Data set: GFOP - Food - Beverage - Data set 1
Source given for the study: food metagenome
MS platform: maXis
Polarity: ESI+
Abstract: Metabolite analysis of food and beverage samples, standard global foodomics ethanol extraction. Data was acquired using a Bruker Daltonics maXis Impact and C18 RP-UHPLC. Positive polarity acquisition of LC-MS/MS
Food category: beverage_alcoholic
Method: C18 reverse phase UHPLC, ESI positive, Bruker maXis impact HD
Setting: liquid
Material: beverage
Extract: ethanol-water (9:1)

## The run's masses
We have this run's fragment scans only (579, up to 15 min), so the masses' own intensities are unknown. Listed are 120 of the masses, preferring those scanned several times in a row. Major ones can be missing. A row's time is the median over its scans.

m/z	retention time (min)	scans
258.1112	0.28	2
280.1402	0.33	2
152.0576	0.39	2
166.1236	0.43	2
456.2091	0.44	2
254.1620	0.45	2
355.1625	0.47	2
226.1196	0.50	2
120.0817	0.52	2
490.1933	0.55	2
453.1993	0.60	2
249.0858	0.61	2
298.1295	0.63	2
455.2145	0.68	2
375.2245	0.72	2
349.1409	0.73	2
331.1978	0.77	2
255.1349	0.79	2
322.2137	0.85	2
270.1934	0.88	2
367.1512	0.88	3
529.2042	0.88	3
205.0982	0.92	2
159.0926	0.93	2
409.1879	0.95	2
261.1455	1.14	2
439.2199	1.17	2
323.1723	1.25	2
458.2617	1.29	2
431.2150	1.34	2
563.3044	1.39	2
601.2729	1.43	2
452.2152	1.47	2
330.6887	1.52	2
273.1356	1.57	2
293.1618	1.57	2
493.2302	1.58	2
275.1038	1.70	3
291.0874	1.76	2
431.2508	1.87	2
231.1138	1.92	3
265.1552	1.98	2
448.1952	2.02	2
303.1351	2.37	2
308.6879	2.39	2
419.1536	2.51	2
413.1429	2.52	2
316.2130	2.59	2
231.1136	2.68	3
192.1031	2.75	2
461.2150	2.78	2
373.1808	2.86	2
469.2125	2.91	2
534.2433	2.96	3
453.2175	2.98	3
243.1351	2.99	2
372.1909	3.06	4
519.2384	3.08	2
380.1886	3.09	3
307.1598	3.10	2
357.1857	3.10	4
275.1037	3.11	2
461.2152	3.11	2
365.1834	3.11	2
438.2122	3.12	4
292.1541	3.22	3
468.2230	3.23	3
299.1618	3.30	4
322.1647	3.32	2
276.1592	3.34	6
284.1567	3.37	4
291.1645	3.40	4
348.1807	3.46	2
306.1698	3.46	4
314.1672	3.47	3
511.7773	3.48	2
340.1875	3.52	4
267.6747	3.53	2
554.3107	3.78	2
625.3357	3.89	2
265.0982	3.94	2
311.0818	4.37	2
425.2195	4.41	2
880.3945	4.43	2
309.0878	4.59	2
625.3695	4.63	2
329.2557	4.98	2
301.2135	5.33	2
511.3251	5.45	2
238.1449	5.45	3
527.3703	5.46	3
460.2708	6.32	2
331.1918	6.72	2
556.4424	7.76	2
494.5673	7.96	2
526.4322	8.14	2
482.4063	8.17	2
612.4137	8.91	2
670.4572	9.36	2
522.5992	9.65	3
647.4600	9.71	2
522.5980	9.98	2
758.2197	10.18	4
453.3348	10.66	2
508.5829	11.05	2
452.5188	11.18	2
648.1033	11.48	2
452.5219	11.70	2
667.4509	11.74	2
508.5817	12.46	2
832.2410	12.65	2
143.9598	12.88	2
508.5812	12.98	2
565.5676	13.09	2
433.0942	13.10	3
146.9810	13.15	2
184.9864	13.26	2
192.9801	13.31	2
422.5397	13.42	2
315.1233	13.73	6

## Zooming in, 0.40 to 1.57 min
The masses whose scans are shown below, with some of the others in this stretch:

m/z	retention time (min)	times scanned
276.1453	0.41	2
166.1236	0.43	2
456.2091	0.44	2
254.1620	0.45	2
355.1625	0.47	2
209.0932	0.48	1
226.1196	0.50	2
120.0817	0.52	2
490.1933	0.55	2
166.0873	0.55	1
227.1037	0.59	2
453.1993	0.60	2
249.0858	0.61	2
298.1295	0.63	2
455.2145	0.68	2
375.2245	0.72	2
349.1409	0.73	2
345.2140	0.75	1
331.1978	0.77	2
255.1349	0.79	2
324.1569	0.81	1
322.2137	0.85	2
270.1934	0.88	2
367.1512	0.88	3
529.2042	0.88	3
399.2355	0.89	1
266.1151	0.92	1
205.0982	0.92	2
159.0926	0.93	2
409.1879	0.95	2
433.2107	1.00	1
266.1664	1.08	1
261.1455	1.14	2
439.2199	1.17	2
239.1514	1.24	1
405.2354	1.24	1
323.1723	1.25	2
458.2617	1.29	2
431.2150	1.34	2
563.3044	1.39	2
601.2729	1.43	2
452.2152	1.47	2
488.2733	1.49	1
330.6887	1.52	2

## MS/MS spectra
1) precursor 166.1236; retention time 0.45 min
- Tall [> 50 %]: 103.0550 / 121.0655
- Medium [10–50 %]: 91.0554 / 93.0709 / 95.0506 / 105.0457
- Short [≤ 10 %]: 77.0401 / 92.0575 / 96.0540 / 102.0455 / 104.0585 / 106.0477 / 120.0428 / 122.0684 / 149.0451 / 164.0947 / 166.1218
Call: The ion is C10H16NO+.
Peak assignments:
- 91.0554 C7H7+ (loss of C3H9NO)
- 93.0709 C7H9+ (loss of C3H7NO)
- 95.0506 C6H7O+ (loss of C4H9N)
- 103.0550 C8H7+
- 121.0655 C8H9O+ (loss of C2H7N)
- 166.1218 C10H16NO+ precursor

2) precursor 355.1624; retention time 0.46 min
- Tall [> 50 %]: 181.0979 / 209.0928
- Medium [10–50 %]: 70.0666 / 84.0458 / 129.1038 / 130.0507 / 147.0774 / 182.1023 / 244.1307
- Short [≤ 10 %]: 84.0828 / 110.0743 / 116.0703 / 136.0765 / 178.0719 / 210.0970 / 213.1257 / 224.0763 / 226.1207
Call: C15H23N4O6+; most likely C15H22N4O6 as [M+H]+. No structure assigned.
Peak assignments:
- 84.0458 C4H6NO+
- 129.1038 C6H13N2O+
- 130.0507 C5H8NO3+
- 136.0765 C8H10NO+
- 147.0774 C5H11N2O3+
- 178.0719 C6H12NO5+ (loss of C9H11N3O)
- 181.0979 C9H13N2O2+ (loss of C6H10N2O4)
- 209.0928 C10H13N2O3+ (loss of C5H10N2O3)
- 213.1257 C10H17N2O3+ (loss of C5H6N2O3)
- 226.1207 C10H16N3O3+ (loss of C5H7NO3)
- 244.1307 C10H18N3O4+ (loss of C5H5NO2)
Candidates, with the chance of each:
- 0.19 NC(=O)CCC(NC(=O)C1CCCN1C(=O)C1CCC(=O)N1)C(=O)O as [M+H]+ (in silico)
- 0.09 Glu-Pro-Gln, NC(=O)CCC(NC(=O)C1CCCN1C(=O)C(N)CCC(=O)O)C(=O)O as [M+H-H2O]+
- 0.72 something else

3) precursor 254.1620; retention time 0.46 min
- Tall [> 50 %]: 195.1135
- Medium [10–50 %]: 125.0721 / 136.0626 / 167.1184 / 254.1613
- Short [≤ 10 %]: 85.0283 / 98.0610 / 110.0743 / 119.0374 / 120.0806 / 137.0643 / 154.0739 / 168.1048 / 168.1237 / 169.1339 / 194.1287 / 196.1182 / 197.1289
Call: The ion is C11H20N5O2+. Likely class: Carboxylic acids and derivatives.
Peak assignments:
- 98.0610 C5H8NO+ (loss of C6H12N4O)
- 125.0721 C6H9N2O+ (loss of C5H11N3O)
- 136.0626 C5H6N5+ (loss of C6H14O2)
- 167.1184 C9H15N2O+ (loss of C2H5N3O)
- 195.1135 C10H15N2O2+ (loss of CH5N3)
- 197.1289 C10H17N2O2+ (loss of CH3N3)
- 254.1613 C11H20N5O2+ precursor

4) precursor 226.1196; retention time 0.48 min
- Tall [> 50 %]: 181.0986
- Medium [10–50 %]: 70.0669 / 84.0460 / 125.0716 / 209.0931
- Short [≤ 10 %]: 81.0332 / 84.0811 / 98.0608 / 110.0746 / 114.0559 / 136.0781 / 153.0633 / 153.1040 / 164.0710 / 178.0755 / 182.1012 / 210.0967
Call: C10H16N3O3+; most likely C10H15N3O3 as [M+H]+. No structure assigned. Likely class: Carboxylic acids and derivatives.
Peak assignments:
- 125.0716 C6H9N2O+ (loss of C4H7NO2)
- 153.1040 C8H13N2O+ (loss of C2H3NO2)
- 181.0986 C9H13N2O2+ (loss of CH3NO)
- 209.0931 C10H13N2O3+ (loss of NH3)
Candidates, with the chance of each:
- 0.17 NC(=O)CCC1NC(=O)C2CCCN2C1=O as [M+H]+ (in silico)
- 0.06 NC(=O)C1CCC(=O)N2CCCC2C(=O)N1 as [M+H]+
- 0.03 1,7-diazatricyclo[7.3.0.03,7]dodecane-2,6,8-trione, O=C1C2CCC(=O)N2C(=O)C2CCCN12 as [M+NH4]+
- 0.74 something else

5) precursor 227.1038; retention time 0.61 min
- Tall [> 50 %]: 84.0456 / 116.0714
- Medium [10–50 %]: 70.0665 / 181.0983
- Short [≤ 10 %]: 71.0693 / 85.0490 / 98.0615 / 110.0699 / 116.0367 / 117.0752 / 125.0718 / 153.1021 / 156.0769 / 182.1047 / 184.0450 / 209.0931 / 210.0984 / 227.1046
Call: C10H14N2O4, seen as [M+H]+. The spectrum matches PyroGlu-Pro, O=C1CCC(C(=O)N2CCCC2C(=O)O)N1 (MSI level 2). Compound class: Organic acids and derivatives > Carboxylic acids and derivatives.
Peak assignments:
- 70.0665 C4H8N+ pyrrolinium (proline/pyrrolidine immonium)
- 84.0456 C4H6NO+ (loss of C6H9NO3)
- 98.0615 C5H8NO+ (loss of C5H7NO3)
- 116.0714 C5H10NO2+ (loss of C5H5NO2)
- 181.0983 C9H13N2O2+ (loss of CH2O2)
- 209.0931 C10H13N2O3+ (loss of H2O)
- 227.1046 C10H15N2O4+ precursor

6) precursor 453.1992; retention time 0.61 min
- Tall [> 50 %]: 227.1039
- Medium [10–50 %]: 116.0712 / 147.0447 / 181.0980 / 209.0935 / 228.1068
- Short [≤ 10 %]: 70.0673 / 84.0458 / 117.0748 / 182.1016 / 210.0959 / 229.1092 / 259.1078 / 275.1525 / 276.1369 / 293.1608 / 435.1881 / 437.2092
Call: Comes out with scan 5, and the two masses fit one molecule, C10H14N2O4, as [M+H]+ there and [2M+H]+ here. So this ion is probably C20H29N4O8+.
Peak assignments:
- 84.0458 C4H6NO+
- 116.0712 C5H10NO2+
- 147.0447 C9H7O2+
- 181.0980 C9H13N2O2+
- 209.0935 C10H13N2O3+
- 227.1039 C10H15N2O4+

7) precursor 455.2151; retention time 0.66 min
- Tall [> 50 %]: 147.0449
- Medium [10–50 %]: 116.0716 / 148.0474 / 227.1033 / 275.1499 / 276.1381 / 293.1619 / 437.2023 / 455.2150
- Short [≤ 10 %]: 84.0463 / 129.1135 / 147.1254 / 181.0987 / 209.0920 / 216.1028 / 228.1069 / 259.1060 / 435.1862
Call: Precursor loses C6H10O5 to 293.1619, C6H12O6 to 275.1499. By mass alone: 147.1254 C5H15N4O+, 116.0716 C5H10NO2+.

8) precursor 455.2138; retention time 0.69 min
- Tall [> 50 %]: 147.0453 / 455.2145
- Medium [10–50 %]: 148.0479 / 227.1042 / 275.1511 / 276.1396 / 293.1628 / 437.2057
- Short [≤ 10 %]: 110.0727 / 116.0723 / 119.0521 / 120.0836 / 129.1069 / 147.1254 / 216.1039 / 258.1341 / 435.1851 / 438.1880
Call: Precursor loses H2O to 437.2057, C6H10O5 to 293.1628, C6H12O6 to 275.1511. By mass alone: 147.1254 C5H15N4O+, 116.0723 C5H10NO2+. Ranked ion formulas (unconfirmed): C20H31N4O8+ 0.35.

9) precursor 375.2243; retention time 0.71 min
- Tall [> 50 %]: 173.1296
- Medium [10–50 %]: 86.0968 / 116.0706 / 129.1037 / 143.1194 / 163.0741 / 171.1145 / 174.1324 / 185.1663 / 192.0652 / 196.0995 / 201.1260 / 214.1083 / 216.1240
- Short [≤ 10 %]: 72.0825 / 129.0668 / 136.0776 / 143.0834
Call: Best ion formula, uncertain: C16H31N4O6+. This spectrum alone may not be enough to confirm it.
Peak assignments:
- 86.0968 C5H12N+
- 116.0706 C5H10NO2+
- 129.0668 C5H9N2O2+
- 129.1037 C6H13N2O+
- 143.0834 C6H11N2O2+
- 143.1194 C7H15N2O+
- 163.0741 C8H9N3O+•
- 171.1145 C8H15N2O2+
- 173.1296 C8H17N2O2+
- 185.1663 C10H21N2O+ (loss of C6H10N2O5)
- 214.1083 C10H16NO4+ (loss of C6H15N3O2)
- 216.1240 C10H18NO4+ (loss of C6H13N3O2)

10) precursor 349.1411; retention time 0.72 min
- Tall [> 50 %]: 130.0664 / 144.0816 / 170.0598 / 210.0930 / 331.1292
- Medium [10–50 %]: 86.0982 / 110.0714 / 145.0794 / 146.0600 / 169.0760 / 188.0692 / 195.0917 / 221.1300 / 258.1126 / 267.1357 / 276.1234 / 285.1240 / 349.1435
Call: C17H21N2O6+; most likely C17H20N2O6 as [M+H]+. No structure assigned.
Peak assignments:
- 130.0664 C9H8N+
- 144.0816 C10H10N+
- 210.0930 C14H12NO+ (loss of C3H9NO5)
- 221.1300 C12H17N2O2+ (loss of C5H4O4)
- 258.1126 C12H18O6+•
- 267.1357 C13H19N2O4+ (loss of C4H2O2)
- 276.1234 C15H18NO4+ (loss of C2H3NO2)
- 285.1240 C16H17N2O3+ (loss of CH2O2 + H2O)
- 331.1292 C17H19N2O5+ (loss of H2O)
- 349.1435 C17H21N2O6+ precursor

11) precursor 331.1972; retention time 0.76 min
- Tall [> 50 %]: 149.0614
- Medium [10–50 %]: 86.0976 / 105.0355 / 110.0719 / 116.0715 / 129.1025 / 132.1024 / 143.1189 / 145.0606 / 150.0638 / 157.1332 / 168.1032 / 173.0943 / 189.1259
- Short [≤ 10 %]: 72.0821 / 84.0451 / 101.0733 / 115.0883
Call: By mass alone: 116.0715 C5H10NO2+, 115.0883 C5H11N2O+, 110.0719 C5H8N3+, 86.0976 C5H12N+, 84.0451 C4H6NO+, 72.0821 C4H10N+. Possible markers: 86.0976 (leucine or isoleucine immonium).

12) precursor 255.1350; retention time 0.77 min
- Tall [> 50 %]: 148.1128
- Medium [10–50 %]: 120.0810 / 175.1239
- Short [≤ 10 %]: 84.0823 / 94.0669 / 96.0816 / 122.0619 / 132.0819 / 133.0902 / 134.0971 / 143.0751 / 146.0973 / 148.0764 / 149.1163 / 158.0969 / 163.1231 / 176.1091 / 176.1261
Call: C12H19N2O4+; most likely C12H18N2O4 as [M+H]+. No structure assigned.
Peak assignments:
- 84.0823 C5H10N+ (loss of C7H9NO4)
- 96.0816 C6H10N+ (loss of C6H9NO4)
- 120.0810 C8H10N+ (loss of C4H9NO4)
- 132.0819 C9H10N+ (loss of C3H9NO4)
- 134.0971 C9H12N+ (loss of C3H7NO4)
- 146.0973 C10H12N+ (loss of C2H7NO4)
- 148.0764 C9H10NO+ (loss of C3H9NO3)
- 148.1128 C10H14N+ (loss of C2H5NO4)
- 158.0969 C11H12N+
- 163.1231 C10H15N2+ (loss of C2H4O4)
- 175.1239 C11H15N2+ (loss of CH4O4)
- 176.1091 C11H14NO+ (loss of CH5NO3)

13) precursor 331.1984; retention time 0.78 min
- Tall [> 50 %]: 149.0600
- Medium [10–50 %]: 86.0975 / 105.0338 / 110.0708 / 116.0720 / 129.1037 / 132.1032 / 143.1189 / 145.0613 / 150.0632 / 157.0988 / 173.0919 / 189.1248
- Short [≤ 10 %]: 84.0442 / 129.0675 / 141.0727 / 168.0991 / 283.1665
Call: Best ion formula, uncertain: C14H27N4O5+. This spectrum alone may not be enough to confirm it.
Peak assignments:
- 84.0442 C4H6NO+
- 86.0975 C5H12N+
- 105.0338 C7H5O+
- 116.0720 C5H10NO2+
- 129.0675 C5H9N2O2+
- 129.1037 C6H13N2O+
- 132.1032 C6H14NO2+ (loss of C8H13N3O3)
- 143.1189 C7H15N2O+ (loss of C7H12N2O4)
- 145.0613 C5H9N2O3+ (loss of C9H18N2O2)
- 149.0600 C9H9O2+
- 157.0988 C7H13N2O2+ (loss of C7H14N2O3)
- 168.0991 C4H14N3O4+ (loss of C10H13NO)
- 189.1248 C8H17N2O3+ (loss of C6H10N2O2)

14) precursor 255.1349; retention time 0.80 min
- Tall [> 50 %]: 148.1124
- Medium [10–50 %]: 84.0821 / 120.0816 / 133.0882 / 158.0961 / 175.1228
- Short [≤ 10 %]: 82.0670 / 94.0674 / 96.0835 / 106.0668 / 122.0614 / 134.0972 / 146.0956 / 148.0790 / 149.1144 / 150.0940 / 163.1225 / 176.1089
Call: Best ion formula, uncertain: C12H19N2O4+. This spectrum alone may not be enough to confirm it.
Peak assignments:
- 84.0821 C5H10N+ (loss of C7H9NO4)
- 106.0668 C7H8N+ (loss of C5H11NO4)
- 120.0816 C8H10N+ (loss of C4H9NO4)
- 122.0614 C7H8NO+ (loss of C5H11NO3)
- 134.0972 C9H12N+ (loss of C3H7NO4)
- 148.1124 C10H14N+ (loss of C2H5NO4)
- 176.1089 C11H14NO+ (loss of CH5NO3)

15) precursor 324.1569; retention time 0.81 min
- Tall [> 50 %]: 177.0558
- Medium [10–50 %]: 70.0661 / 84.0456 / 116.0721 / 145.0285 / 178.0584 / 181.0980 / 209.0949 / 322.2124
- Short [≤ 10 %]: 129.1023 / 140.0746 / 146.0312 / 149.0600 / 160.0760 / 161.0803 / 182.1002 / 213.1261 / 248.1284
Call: C15H22N3O5+; most likely C15H21N3O5 as [M+H]+. No structure assigned.
Peak assignments:
- 70.0661 C4H8N+
- 84.0456 C4H6NO+
- 116.0721 C5H10NO2+
- 145.0285 C9H5O2+ (loss of C6H17N3O3)
- 149.0600 C9H9O2+ (loss of C6H13N3O3)
- 160.0760 C10H10NO+ (loss of C5H12N2O4)
- 177.0558 C10H9O3+ (loss of C5H13N3O2)
- 181.0980 C9H13N2O2+ (loss of C6H9NO3)
- 209.0949 C13H11N3+•
- 248.1284 C14H18NO3+ (loss of CH4N2O2)
Candidates for C15H21N3O5 [M+H]+, with the chance of each:
- 0.22 O=C1CCC(C(=O)N2CCCC2C(=O)N2CCCC2C(=O)O)N1 (in silico)
- 0.78 something else

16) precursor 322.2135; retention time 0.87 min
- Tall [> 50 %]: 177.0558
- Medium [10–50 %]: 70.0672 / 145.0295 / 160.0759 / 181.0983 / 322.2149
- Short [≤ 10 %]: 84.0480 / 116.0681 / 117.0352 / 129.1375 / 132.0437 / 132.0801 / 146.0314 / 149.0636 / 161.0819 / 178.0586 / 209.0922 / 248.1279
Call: Tentatively COc1cc(C=CC(=O)NCCCCNCCCN)ccc1O (C17H27N3O3, [M+H]+).
Peak assignments:
- 117.0352 C8H5O+
- 145.0295 C9H5O2+
- 160.0759 C10H10NO+ (loss of C7H18N2O2)
- 177.0558 C10H9O3+ (loss of C7H19N3)
- 181.0983 C9H13N2O2+ (loss of C8H15NO)
- 209.0922 C10H13N2O3+ (loss of C7H15N)
- 322.2149 C17H28N3O3+ precursor
Candidates for C17H27N3O3 [M+H]+, with the chance of each:
- 0.53 COc1cc(C=CC(=O)NCCCCNCCCN)ccc1O
- 0.05 COc1cc(C=CC(=O)NCCCNCCCCN)ccc1O (in silico)
- 0.42 something else

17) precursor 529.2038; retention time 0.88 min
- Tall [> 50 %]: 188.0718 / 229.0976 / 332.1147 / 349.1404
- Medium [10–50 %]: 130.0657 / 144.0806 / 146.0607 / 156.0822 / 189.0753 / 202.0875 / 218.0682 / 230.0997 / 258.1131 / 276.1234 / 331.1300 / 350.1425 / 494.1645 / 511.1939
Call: C23H33N2O12+; most likely C23H32N2O12 as [M+H]+. No structure assigned.
Peak assignments:
- 130.0657 C9H8N+
- 146.0607 C9H8NO+
- 156.0822 C11H10N+
- 188.0718 C11H10NO2+
- 202.0875 C12H12NO2+
- 218.0682 C8H12NO6+
- 229.0976 C13H13N2O2+
- 258.1131 C15H16NO3+
- 276.1234 C15H18NO4+
- 331.1300 C17H19N2O5+ (loss of C6H14O7)
- 332.1147 C17H18NO6+ (loss of C6H15NO6)
- 349.1404 C17H21N2O6+ (loss of C6H12O6)
- 511.1939 C23H31N2O11+ (loss of H2O)

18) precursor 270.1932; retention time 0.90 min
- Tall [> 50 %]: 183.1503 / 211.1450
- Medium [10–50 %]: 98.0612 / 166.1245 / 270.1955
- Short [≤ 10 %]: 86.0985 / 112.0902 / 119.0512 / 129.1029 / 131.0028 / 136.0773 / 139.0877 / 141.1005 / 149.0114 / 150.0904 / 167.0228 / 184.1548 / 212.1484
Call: Tentatively cyclo(L-Leu-Arg), CC(C)CC1NC(=O)C(CCCNC(=N)N)NC1=O or a related isomer (C12H23N5O2, [M+H]+). Likely class: Carboxylic acids and derivatives.
Peak assignments:
- 98.0612 C5H8NO+ (loss of C7H16N4O)
- 129.1029 C6H13N2O+ (loss of C6H11N3O)
- 136.0773 C8H10NO+ (loss of C4H14N4O)
- 139.0877 C7H11N2O+ (loss of C5H13N3O)
- 166.1245 C10H16NO+ (loss of C2H8N4O)
- 183.1503 C10H19N2O+ (loss of C2H5N3O)
- 211.1450 C11H19N2O2+ (loss of CH5N3)
- 270.1955 C12H24N5O2+ precursor
Candidates for C12H23N5O2 [M+H]+, with the chance of each:
- 0.44 cyclo(L-Leu-Arg), CC(C)CC1NC(=O)C(CCCNC(=N)N)NC1=O
- 0.07 CCC(C)C1NC(=O)C(CCCNC(=N)N)NC1=O (in silico)
- 0.49 something else

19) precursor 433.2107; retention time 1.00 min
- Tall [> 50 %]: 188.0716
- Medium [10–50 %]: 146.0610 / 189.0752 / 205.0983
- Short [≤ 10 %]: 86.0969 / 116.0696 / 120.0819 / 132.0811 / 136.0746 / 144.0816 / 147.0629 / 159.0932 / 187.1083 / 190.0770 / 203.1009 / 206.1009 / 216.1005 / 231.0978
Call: C21H29N4O6+; most likely C21H28N4O6 as [M+H]+. No structure assigned.
Peak assignments:
- 144.0816 C10H10N+
- 146.0610 C9H8NO+
- 159.0932 C10H11N2+
- 188.0716 C11H10NO2+
- 205.0983 C11H13N2O2+

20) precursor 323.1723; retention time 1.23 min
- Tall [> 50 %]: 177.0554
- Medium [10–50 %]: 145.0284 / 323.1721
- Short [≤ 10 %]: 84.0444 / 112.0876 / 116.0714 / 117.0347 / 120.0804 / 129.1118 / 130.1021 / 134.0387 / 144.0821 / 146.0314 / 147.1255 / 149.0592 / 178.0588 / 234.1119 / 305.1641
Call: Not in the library, but it fragments like Feruloyl agmatine (COc1cc(C=CC(=O)NCCCCN=C(N)N)ccc1O) offset by +15.9949 = +O. Ion C15H23N4O4+, neutral C15H22N4O4. The link is tentative.
Peak assignments:
- 117.0347 C8H5O+
- 147.1255 C5H15N4O+ (loss of C10H8O3)
- 177.0554 C10H9O3+ (loss of C5H14N4O)
- 323.1721 C15H23N4O4+ precursor

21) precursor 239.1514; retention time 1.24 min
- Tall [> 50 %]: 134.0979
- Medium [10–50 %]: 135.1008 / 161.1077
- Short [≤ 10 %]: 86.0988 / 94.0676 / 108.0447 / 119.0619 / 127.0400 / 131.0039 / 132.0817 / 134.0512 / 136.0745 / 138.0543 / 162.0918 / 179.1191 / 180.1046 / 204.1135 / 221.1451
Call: The ion is C11H19N4O2+.
Peak assignments:
- 108.0447 C6H6NO+ (loss of C5H13N3O)
- 119.0619 C7H7N2+ (loss of C4H12N2O2)
- 134.0979 C9H12N+ (loss of C2H7N3O2)
- 161.1077 C10H13N2+ (loss of CH6N2O2)
- 162.0918 C10H12NO+ (loss of CH7N3O)

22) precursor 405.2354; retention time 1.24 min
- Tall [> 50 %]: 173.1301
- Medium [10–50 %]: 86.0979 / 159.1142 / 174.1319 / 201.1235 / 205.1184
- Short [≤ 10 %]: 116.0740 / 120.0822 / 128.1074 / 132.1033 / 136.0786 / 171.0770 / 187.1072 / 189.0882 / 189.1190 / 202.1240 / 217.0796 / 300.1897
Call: Tentatively CC(C)CC(NC(=O)C(NC(=O)C(N)CO)C(C)C)C(=O)NC(CO)C(=O)O or a related isomer (C17H32N4O7, [M+H]+). Likely class: Polypeptides.
Peak assignments:
- 86.0979 C5H12N+
- 128.1074 C7H14NO+
- 159.1142 C7H15N2O2+
- 171.0770 C7H11N2O3+
- 173.1301 C8H17N2O2+
- 189.0882 C7H13N2O4+
- 201.1235 C9H17N2O3+
- 205.1184 C8H17N2O4+

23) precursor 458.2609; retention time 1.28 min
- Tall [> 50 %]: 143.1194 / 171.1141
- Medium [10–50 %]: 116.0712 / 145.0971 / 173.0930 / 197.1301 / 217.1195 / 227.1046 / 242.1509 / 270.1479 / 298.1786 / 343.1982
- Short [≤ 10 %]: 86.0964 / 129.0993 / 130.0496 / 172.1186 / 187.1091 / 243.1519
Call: C20H36N5O7+; most likely C20H35N5O7 as [M+H]+. No structure assigned.
Peak assignments:
- 86.0964 C5H12N+
- 116.0712 C5H10NO2+
- 143.1194 C7H15N2O+
- 171.1141 C8H15N2O2+
- 173.0930 C7H13N2O3+
- 187.1091 C8H15N2O3+
- 197.1301 C10H17N2O2+
- 217.1195 C9H17N2O4+
- 227.1046 C10H15N2O4+
- 242.1509 C11H20N3O3+
- 298.1786 C14H24N3O4+ (loss of C6H12N2O3)
- 343.1982 C15H27N4O5+ (loss of C5H9NO2)

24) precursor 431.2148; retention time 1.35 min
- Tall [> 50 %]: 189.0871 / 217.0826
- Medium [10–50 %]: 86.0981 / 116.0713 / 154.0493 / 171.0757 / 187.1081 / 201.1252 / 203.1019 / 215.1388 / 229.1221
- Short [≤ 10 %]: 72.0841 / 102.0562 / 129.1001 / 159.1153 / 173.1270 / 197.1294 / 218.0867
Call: Best ion formula, uncertain: C18H31N4O8+. This spectrum alone may not be enough to confirm it.
Peak assignments:
- 102.0562 C4H8NO2+
- 116.0713 C5H10NO2+
- 154.0493 C5H6N4O2+•
- 187.1081 C8H15N2O3+
- 197.1294 C10H17N2O2+
- 201.1252 C9H17N2O3+
- 217.0826 C8H13N2O5+
- 229.1221 C13H15N3O+•

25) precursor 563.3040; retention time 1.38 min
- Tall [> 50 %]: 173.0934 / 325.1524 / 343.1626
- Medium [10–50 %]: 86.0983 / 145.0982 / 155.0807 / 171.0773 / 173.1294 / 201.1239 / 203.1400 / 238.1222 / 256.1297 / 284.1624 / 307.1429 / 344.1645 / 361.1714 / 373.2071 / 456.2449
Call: By mass alone: 171.0773 C7H11N2O3+, 145.0982 C6H13N2O2+.

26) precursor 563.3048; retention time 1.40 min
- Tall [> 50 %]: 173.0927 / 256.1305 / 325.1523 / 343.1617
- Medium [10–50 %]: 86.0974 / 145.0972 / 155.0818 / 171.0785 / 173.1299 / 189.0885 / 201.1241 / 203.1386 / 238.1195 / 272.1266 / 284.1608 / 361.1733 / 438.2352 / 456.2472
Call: By mass alone: 173.0927 C7H13N2O3+, 145.0972 C6H13N2O2+, 86.0974 C5H12N+.

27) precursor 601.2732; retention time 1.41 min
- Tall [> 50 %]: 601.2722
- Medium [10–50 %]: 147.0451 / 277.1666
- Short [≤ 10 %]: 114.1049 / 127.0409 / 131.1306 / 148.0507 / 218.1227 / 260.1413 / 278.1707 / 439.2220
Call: C26H41N4O12+; most likely C26H40N4O12 as [M+H]+. No structure assigned.
Peak assignments:
- 131.1306 C5H15N4+
- 147.0451 C9H7O2+
- 260.1413 C14H18N3O2+
- 439.2220 C20H31N4O7+ (loss of C6H10O5)
- 601.2722 C26H41N4O12+ precursor
Candidates for C26H40N4O12 [M+H]+, with the chance of each:
- 0.16 N=C(N)NCCCCNC(=O)C=Cc1ccc(OC2OC(CO)C(O)C(O)C2OC2OC(CO)C(O)C(O)C2O)cc1 (in silico)
- 0.05 N=C(N)NCCCCNC(=O)C=Cc1ccc(OC2OC(CO)C(OC3OC(CO)C(O)C(O)C3O)C(O)C2O)cc1 (in silico)
- 0.03 N=C(N)NCCCCNC(=O)C=Cc1ccc(OC2OC(COC3OC(CO)C(O)C(O)C3O)C(O)C(O)C2O)cc1 (in silico)
- 0.76 something else

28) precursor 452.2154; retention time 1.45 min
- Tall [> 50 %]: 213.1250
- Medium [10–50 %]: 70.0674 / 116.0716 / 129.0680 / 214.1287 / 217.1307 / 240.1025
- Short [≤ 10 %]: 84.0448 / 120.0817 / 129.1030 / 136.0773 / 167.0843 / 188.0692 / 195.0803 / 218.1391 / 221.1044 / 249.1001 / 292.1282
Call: C20H30N5O7+; most likely C20H29N5O7 as [M+H]+. No structure assigned. Likely class: Polypeptides.
Peak assignments:
- 84.0448 C4H6NO+
- 116.0716 C5H10NO2+
- 120.0817 C8H10N+
- 129.1030 C6H13N2O+
- 136.0773 C8H10NO+
- 213.1250 C10H17N2O3+
- 217.1307 C8H17N4O3+
- 240.1025 C15H14NO2+
- 249.1001 C11H13N4O3+
Candidates for C20H29N5O7 [M+H]+, with the chance of each:
- 0.21 NC(=O)CCC(NC(=O)C1CCC(=O)N1)C(=O)N1CCCC1C(=O)N1CCCC1C(=O)O (in silico)
- 0.79 something else

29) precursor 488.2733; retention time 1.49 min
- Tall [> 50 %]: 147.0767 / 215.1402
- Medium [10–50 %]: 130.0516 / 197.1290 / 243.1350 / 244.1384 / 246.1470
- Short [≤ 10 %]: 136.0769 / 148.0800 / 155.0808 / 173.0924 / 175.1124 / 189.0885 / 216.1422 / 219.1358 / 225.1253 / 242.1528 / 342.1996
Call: Best ion formula, uncertain: C21H38N5O8+.
Peak assignments:
- 130.0516 C5H8NO3+
- 136.0769 C8H10NO+
- 147.0767 C5H11N2O3+
- 173.0924 C7H13N2O3+
- 175.1124 C12H15O+
- 189.0885 C7H13N2O4+
- 197.1290 C10H17N2O2+
- 215.1402 C10H19N2O3+
- 219.1358 C9H19N2O4+
- 225.1253 C11H17N2O3+
- 243.1350 C11H19N2O4+
- 246.1470 C10H20N3O4+
- 342.1996 C11H28N5O7+ (loss of C10H10O)

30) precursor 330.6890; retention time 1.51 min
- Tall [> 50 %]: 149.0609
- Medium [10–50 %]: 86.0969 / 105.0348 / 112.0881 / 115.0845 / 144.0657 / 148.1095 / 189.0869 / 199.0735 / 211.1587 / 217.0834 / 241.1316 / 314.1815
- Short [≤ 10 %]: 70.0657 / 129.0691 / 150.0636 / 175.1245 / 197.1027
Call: By mass alone: 86.0969 C5H12N+, 70.0657 C4H8N+. Possible markers: 86.0969 (leucine or isoleucine immonium).

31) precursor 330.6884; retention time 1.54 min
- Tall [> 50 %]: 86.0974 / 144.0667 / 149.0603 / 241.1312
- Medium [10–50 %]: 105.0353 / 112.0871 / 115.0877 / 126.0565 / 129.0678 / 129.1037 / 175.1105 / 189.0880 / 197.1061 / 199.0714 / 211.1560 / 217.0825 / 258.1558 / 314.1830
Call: By mass alone: 129.1037 C6H13N2O+, 126.0565 C6H8NO2+, 115.0877 C5H11N2O+, 112.0871 C5H10N3+, 86.0974 C5H12N+. Possible markers: 86.0974 (leucine or isoleucine immonium).

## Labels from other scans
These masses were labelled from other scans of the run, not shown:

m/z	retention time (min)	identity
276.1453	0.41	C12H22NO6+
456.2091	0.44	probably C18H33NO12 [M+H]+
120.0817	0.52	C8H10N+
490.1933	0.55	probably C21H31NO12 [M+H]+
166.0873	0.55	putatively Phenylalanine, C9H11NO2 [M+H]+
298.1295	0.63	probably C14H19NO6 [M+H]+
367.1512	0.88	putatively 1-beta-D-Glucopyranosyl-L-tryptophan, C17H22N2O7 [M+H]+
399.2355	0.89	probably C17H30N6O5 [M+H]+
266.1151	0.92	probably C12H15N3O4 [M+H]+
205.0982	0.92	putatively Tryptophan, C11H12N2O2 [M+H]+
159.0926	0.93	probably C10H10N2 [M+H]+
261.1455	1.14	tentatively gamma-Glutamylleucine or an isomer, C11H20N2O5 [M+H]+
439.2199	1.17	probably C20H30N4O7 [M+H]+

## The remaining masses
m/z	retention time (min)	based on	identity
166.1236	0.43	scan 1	C10H16NO+
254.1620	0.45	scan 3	C11H20N5O2+
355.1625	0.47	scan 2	probably C15H22N4O6 [M+H]+
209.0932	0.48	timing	probably [M+H-NH3]+ of the molecule that gives 226.1196 (C10H15N3O3)
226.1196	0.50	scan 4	probably C10H15N3O3 [M+H]+
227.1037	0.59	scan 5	putatively PyroGlu-Pro, C10H14N2O4 [M+H]+
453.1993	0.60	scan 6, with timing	probably [2M+H]+ of the molecule that gives 227.1037 (putatively PyroGlu-Pro)
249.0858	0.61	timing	probably [M+Na]+ of the molecule that gives 227.1037 (putatively PyroGlu-Pro)
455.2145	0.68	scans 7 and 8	not assigned
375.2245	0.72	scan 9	tentatively C16H31N4O6+
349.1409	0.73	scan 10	probably C17H20N2O6 [M+H]+
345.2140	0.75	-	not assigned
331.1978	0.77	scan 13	tentatively C14H27N4O5+
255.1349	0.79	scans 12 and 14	probably C12H18N2O4 [M+H]+
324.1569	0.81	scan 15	probably C15H21N3O5 [M+H]+
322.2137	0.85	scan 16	tentatively COc1cc(C=CC(=O)NCCCCNCCCN)ccc1O, C17H27N3O3 [M+H]+
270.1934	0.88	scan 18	tentatively cyclo(L-Leu-Arg) or an isomer, C12H23N5O2 [M+H]+
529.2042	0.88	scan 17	probably C23H32N2O12 [M+H]+
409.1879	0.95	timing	probably [2M+H]+ of the molecule that gives 205.0982 (putatively Tryptophan)
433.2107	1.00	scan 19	probably C21H28N4O6 [M+H]+
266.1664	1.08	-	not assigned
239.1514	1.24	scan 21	C11H19N4O2+
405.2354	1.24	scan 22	tentatively CC(C)CC(NC(=O)C(NC(=O)C(N)CO)C(C)C)C(=O)NC(CO)C(=O)O or an isomer, C17H32N4O7 [M+H]+
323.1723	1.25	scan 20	C15H23N4O4+
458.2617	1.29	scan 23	probably C20H35N5O7 [M+H]+
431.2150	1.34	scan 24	tentatively C18H31N4O8+
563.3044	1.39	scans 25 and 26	not assigned
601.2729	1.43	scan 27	probably C26H40N4O12 [M+H]+
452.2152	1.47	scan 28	probably C20H29N5O7 [M+H]+
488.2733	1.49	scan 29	tentatively C21H38N5O8+
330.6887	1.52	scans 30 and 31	not assigned

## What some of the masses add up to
- At 0.50 min, 2 masses probably come from one molecule, C10H15N3O3: 226.1196 [M+H]+ and 209.0932 [M+H-NH3]+.
- At 0.59 min, 3 masses probably come from one molecule, putatively PyroGlu-Pro (C10H14N2O4): 227.1037 [M+H]+, 249.0858 [M+Na]+ and 453.1993 [2M+H]+.
- At 0.92 min, 2 masses probably come from one molecule, putatively Tryptophan (C11H12N2O2): 205.0982 [M+H]+ and 409.1879 [2M+H]+.